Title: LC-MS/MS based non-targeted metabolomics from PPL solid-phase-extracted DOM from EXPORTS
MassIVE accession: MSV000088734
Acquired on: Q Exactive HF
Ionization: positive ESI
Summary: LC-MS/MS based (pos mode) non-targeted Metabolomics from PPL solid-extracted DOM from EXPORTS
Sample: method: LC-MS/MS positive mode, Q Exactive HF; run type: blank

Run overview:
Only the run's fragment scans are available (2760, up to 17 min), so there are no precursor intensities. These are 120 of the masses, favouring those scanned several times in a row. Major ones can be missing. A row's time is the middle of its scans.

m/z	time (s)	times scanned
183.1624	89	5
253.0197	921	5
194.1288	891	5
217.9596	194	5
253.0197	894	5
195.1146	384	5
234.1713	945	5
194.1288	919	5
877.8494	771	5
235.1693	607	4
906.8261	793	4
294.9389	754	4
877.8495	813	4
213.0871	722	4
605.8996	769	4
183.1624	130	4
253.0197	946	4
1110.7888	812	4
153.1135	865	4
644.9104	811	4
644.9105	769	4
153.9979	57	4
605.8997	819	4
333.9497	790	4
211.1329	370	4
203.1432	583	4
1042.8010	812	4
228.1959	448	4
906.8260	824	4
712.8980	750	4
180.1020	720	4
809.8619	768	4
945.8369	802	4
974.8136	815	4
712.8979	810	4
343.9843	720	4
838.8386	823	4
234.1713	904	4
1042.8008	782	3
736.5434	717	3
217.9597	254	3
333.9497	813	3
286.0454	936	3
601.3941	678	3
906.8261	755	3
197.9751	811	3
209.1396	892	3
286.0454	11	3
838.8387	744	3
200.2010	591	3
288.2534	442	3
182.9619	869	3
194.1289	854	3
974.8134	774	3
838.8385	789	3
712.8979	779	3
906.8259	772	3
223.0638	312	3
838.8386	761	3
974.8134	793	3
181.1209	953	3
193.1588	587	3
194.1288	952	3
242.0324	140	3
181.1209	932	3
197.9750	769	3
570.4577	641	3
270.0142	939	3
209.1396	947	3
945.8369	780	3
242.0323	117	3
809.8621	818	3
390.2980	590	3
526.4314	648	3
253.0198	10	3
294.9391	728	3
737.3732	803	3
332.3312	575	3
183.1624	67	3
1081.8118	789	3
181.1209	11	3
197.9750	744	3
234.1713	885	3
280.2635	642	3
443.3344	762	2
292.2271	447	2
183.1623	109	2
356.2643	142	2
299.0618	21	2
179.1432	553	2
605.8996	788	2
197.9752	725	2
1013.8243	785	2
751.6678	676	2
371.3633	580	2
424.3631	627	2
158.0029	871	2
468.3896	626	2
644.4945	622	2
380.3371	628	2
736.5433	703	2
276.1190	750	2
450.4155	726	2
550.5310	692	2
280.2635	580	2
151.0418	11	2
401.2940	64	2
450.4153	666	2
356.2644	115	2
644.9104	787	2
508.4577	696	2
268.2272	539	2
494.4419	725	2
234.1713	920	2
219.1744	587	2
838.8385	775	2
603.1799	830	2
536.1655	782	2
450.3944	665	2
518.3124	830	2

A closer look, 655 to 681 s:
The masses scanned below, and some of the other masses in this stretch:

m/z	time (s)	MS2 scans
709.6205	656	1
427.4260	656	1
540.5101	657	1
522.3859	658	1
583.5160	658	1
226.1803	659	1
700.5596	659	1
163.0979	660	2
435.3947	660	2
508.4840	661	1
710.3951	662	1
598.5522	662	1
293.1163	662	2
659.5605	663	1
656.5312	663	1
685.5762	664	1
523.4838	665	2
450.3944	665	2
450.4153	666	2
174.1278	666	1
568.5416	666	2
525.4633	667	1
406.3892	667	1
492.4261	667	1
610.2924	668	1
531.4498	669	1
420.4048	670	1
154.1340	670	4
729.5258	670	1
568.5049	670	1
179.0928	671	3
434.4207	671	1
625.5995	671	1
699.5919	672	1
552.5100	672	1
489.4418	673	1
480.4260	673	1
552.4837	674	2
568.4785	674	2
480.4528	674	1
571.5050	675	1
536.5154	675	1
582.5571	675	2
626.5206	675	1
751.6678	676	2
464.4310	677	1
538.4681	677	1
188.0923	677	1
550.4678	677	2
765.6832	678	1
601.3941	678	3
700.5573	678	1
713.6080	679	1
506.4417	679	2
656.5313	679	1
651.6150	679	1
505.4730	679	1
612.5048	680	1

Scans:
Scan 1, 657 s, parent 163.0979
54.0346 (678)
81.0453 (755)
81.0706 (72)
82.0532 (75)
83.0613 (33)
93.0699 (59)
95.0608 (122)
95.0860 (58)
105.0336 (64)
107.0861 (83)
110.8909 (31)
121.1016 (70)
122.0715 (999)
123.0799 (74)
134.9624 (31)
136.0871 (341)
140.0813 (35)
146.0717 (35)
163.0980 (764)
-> Composition C8H11N4+; not identified further. Estimated probability 1.00.
Peaks: 54.0346 C3H4N+; 81.0453 C4H5N2+; 81.0706 C6H9+; 95.0608 C5H7N2+; 122.0715 C6H8N3+; 136.0871 C7H10N3+; 163.0980 precursor

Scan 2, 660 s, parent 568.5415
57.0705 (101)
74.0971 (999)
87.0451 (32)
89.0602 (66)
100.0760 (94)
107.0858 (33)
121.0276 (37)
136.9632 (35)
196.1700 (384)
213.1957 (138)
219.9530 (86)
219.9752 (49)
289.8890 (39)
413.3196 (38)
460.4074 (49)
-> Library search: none. Formula candidates: C34H70N3O3+ 0.27. Low-mass fragments fit 100.0760 C5H10NO+, 89.0602 C4H9O2+, 74.0971 C4H12N+, 57.0705 C4H9+.

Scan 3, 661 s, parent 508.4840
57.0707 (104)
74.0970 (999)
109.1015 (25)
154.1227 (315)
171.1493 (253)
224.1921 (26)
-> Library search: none. Formula candidates: C31H62N3O2+ 0.52. If right, neutral C31H61N3O2, [M+H]+. If C31H62N3O2+: peaks explained: 171.1493 C9H19N2O+, 154.1227 C9H16NO+, 74.0970 C4H12N+, 57.0707 C4H9+.

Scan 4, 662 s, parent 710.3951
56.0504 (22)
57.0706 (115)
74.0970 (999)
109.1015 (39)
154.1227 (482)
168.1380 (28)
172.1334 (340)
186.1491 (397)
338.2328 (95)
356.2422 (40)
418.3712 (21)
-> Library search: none. Formula candidates: C33H60NO15+ 0.60; C46H52N3O4+ 0.13. If C33H60NO15+: assigned ions: 338.2328 C19H32NO4+, 186.1491 C10H20NO2+, 172.1334 C9H18NO2+, 154.1227 C9H16NO+, 57.0706 C4H9+.

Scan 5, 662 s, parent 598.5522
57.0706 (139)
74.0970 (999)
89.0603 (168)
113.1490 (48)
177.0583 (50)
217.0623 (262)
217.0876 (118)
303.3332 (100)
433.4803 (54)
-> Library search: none. No formula scored well. Low-mass fragments fit 89.0603 C4H9O2+, 74.0970 C4H12N+. Possible markers: 89.0603 (polyethylene glycol unit).

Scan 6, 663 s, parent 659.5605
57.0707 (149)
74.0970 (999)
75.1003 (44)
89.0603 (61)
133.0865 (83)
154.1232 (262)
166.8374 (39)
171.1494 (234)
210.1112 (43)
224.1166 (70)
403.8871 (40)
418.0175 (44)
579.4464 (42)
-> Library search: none. No formula scored well. Low-mass fragments fit 171.1494 C9H19N2O+, 154.1232 C9H16NO+, 133.0865 C6H13O3+, 89.0603 C4H9O2+, 74.0970 C4H12N+.

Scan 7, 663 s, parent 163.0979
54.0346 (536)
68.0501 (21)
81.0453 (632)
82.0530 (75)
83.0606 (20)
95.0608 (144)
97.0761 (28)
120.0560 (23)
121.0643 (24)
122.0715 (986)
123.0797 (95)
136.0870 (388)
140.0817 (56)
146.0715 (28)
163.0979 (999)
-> Composition C8H11N4+; not identified further. Estimated probability 1.00.
Peaks: 54.0346 C3H4N+; 81.0453 C4H5N2+; 95.0608 C5H7N2+; 122.0715 C6H8N3+; 136.0870 C7H10N3+; 163.0979 precursor

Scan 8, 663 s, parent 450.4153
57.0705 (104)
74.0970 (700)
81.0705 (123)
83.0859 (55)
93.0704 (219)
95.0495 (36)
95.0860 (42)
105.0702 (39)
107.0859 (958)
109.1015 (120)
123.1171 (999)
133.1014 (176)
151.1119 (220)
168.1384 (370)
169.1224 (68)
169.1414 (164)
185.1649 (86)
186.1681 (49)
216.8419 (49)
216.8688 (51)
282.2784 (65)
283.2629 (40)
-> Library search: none. No formula scored well. Low-mass fragments fit 169.1224 C10H17O2+, 168.1384 C10H18NO+, 151.1119 C10H15O+, 133.1014 C10H13+, 123.1171 C9H15+, 109.1015 C8H13+, 107.0859 C8H11+, 93.0704 C7H9+, 83.0859 C6H11+, 81.0705 C6H9+, 74.0970 C4H12N+, 57.0705 C4H9+.

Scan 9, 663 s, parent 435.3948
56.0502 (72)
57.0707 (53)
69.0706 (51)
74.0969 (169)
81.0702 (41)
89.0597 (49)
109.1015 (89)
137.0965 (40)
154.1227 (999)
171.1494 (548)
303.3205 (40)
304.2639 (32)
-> Composition C27H51N2O2+; not identified further. Estimated probability 1.00.
Peaks: 56.0502 C3H6N+; 57.0707 C4H9+; 69.0706 C5H9+; 74.0969 C4H12N+; 81.0702 C6H9+; 109.1015 C8H13+; 137.0965 C9H13O+; 154.1227 C9H16NO+; 171.1494 C9H19N2O+

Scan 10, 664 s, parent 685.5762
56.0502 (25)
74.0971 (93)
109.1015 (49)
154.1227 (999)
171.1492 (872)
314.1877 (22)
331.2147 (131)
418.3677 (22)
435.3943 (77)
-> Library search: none. No formula scored well. Low-mass fragments fit 171.1492 C9H19N2O+, 154.1227 C9H16NO+, 74.0971 C4H12N+.

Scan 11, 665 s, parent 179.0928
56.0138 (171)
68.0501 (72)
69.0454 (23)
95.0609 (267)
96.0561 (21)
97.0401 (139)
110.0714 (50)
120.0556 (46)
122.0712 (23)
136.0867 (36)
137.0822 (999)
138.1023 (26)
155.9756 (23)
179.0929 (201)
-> Likely formula C8H10N4O ([M+H]+, ion C8H11N4O+). Estimated probability 0.89.
Peaks: 56.0138 C2H2NO+; 68.0501 C4H6N+; 95.0609 C5H7N2+; 97.0401 C4H5N2O+; 110.0714 C5H8N3+; 120.0556 C6H6N3+; 137.0822 C6H9N4+; 179.0929 precursor

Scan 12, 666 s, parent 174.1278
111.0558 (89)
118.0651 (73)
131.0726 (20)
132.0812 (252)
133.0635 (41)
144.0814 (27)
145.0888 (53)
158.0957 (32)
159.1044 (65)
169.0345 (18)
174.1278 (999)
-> [M+H]+ of C12H15N, probably 2,2,4-Trimethyl-1,2-dihydroquinoline, CC1=CC(C)(C)Nc2ccccc21. Estimated probability 0.84. Likely class: Quinolines and derivatives.
Peaks: 118.0651 C8H8N+; 132.0812 C9H10N+; 144.0814 C10H10N+; 145.0888 C10H11N+•; 159.1044 C11H13N+•; 174.1278 precursor
Structure candidates for C12H15N [M+H]+, most likely first: 2,2,4-Trimethyl-1,2-dihydroquinoline, CC1=CC(C)(C)Nc2ccccc21 (0.84); none of these (0.16)

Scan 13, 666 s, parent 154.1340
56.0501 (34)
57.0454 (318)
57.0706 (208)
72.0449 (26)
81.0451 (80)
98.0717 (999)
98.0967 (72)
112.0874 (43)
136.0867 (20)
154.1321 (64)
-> Likely formula C8H15N3 ([M+H]+, ion C8H16N3+). Estimated probability 0.95.
Peaks: 57.0454 C2H5N2+; 57.0706 C4H9+; 81.0451 C4H5N2+; 98.0717 C4H8N3+; 98.0967 C6H12N+; 112.0874 C5H10N3+

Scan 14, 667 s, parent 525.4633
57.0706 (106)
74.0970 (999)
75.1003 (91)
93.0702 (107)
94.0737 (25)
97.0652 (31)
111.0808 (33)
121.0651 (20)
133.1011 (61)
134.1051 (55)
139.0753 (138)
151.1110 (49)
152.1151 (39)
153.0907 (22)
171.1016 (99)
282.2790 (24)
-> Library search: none. Formula candidates: C31H61N2O4+ 0.31. Low-mass fragments fit 171.1016 C9H15O3+, 93.0702 C7H9+, 74.0970 C4H12N+.

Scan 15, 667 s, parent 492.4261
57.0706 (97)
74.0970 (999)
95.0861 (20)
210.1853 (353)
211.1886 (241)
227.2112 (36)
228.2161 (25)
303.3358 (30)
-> Tentative composition C27H58NO6+. This ion alone may not settle the call. Estimated probability 0.78.
Peaks: 57.0706 C4H9+; 74.0970 C4H12N+; 210.1853 C13H24NO+

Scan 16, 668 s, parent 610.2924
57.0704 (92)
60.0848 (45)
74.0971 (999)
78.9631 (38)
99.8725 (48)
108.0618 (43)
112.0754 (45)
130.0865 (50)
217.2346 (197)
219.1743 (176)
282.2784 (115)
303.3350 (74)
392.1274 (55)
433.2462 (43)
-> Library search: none. No formula scored well. Low-mass fragments fit 74.0971 C4H12N+, 57.0704 C4H9+.

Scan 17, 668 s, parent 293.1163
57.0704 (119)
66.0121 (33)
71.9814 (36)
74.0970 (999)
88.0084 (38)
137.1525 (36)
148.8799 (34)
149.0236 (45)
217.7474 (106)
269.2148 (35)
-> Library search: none. Formula candidates: C11H21N2O5S+ 0.30. Low-mass fragments fit 74.0970 C4H12N+, 57.0704 C4H9+.

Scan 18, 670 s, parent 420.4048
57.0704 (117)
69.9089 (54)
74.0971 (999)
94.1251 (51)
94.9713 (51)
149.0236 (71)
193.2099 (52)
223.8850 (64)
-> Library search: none. No formula scored well. Low-mass fragments fit 74.0971 C4H12N+, 57.0704 C4H9+.

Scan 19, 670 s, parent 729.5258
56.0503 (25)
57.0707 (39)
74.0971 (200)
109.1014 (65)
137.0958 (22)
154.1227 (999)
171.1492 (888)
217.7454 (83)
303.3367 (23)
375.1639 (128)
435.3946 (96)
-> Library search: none. Formula candidates: C39H73N2O10+ 0.32. Low-mass fragments fit 171.1492 C9H19N2O+, 154.1227 C9H16NO+, 109.1014 C8H13+, 74.0971 C4H12N+.

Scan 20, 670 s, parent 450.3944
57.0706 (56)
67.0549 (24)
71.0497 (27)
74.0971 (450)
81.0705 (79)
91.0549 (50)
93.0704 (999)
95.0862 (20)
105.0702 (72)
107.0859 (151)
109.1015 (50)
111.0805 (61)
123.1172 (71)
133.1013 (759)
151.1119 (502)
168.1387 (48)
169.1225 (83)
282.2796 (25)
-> Composition C28H52NO3+; not identified further. Estimated probability 0.99.
Peaks: 57.0706 C4H9+; 74.0971 C4H12N+; 81.0705 C6H9+; 91.0549 C7H7+; 93.0704 C7H9+; 105.0702 C8H9+; 107.0859 C8H11+; 109.1015 C8H13+; 111.0805 C7H11O+; 123.1172 C9H15+; 133.1013 C10H13+; 151.1119 C10H15O+; 168.1387 C10H18NO+; 169.1225 C10H17O2+

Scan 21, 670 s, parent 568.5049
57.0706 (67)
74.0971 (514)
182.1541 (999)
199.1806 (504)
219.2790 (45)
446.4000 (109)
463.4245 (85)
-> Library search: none. Formula candidates: C33H66N3O4+ 0.23. Low-mass fragments fit 74.0971 C4H12N+.

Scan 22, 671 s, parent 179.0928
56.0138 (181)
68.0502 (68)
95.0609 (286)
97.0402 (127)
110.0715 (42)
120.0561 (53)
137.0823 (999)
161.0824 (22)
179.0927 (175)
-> Composition C8H11N4O+; not identified further. Estimated probability 1.00.
Peaks: 56.0138 C2H2NO+; 68.0502 C4H6N+; 95.0609 C5H7N2+; 97.0402 C4H5N2O+; 110.0715 C5H8N3+; 120.0561 C6H6N3+; 137.0823 C6H9N4+; 179.0927 precursor

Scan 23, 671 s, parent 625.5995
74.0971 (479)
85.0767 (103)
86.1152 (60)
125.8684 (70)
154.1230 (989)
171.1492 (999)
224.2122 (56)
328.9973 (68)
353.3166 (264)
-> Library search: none. No formula scored well. Low-mass fragments fit 154.1230 C9H16NO+, 85.0767 C4H9N2+, 74.0971 C4H12N+.

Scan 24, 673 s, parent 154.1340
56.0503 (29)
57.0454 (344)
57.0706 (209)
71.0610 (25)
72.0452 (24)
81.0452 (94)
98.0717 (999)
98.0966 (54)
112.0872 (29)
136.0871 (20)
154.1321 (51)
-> Likely formula C8H15N3 ([M+H]+, ion C8H16N3+). Estimated probability 0.95.
Peaks: 57.0454 C2H5N2+; 57.0706 C4H9+; 81.0452 C4H5N2+; 98.0717 C4H8N3+; 98.0966 C6H12N+

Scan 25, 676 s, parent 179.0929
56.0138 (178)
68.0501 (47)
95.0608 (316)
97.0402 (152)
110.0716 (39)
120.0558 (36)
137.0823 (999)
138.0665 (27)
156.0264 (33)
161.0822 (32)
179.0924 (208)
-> Composition C8H11N4O+; not identified further. Estimated probability 1.00.
Peaks: 56.0138 C2H2NO+; 68.0501 C4H6N+; 95.0608 C5H7N2+; 97.0402 C4H5N2O+; 137.0823 C6H9N4+; 179.0924 precursor

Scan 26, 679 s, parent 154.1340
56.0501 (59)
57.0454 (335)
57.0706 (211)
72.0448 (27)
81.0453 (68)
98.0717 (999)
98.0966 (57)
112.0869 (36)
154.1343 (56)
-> Likely formula C8H15N3 ([M+H]+, ion C8H16N3+). Estimated probability 0.95.
Peaks: 56.0501 C3H6N+; 57.0454 C2H5N2+; 57.0706 C4H9+; 81.0453 C4H5N2+; 98.0717 C4H8N3+; 98.0966 C6H12N+; 154.1343 precursor

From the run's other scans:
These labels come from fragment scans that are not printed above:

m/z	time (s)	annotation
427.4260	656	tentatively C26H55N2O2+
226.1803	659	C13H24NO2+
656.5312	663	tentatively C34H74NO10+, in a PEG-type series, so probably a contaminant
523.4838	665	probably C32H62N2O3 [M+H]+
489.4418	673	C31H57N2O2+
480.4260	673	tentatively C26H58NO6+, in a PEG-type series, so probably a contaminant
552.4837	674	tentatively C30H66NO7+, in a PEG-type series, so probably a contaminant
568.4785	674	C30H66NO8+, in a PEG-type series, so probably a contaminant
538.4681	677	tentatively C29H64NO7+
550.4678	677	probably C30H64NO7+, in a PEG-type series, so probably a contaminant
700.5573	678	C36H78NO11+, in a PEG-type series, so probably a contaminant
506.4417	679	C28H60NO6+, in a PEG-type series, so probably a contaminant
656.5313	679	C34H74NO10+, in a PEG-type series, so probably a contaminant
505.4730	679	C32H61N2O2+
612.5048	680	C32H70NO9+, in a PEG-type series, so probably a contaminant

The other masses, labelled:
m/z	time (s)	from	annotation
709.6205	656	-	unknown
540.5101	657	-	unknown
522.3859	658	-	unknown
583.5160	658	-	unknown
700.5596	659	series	probably an ethoxylated polymer, in a series with steps of C2H4O
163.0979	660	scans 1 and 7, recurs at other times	C8H11N4+ (perhaps background, or a peak's tail)
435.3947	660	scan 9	C27H51N2O2+
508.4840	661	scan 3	unknown
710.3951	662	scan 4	unknown
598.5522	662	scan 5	unknown
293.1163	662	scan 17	unknown
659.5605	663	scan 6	unknown
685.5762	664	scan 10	unknown
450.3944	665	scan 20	C28H52NO3+
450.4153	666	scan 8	unknown
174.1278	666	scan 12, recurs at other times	likely 2,2,4-Trimethyl-1,2-dihydroquinoline, C12H15N [M+H]+, usually a lab contaminant (perhaps background, or a peak's tail)
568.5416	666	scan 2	unknown
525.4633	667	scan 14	unknown
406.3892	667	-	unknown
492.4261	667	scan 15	tentatively C27H58NO6+
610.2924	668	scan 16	unknown
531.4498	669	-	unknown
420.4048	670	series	probably an ethoxylated polymer, in a series with steps of C2H4O
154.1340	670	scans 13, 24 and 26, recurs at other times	probably C8H15N3 [M+H]+ (perhaps background, or a peak's tail)
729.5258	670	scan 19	unknown
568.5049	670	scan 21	unknown
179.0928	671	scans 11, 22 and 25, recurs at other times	probably C8H10N4O [M+H]+ (perhaps background, or a peak's tail)
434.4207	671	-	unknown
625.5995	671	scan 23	unknown
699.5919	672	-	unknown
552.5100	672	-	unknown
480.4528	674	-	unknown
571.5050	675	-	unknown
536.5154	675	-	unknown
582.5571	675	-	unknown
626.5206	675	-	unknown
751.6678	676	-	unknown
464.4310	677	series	probably an ethoxylated polymer, in a series with steps of C2H4O
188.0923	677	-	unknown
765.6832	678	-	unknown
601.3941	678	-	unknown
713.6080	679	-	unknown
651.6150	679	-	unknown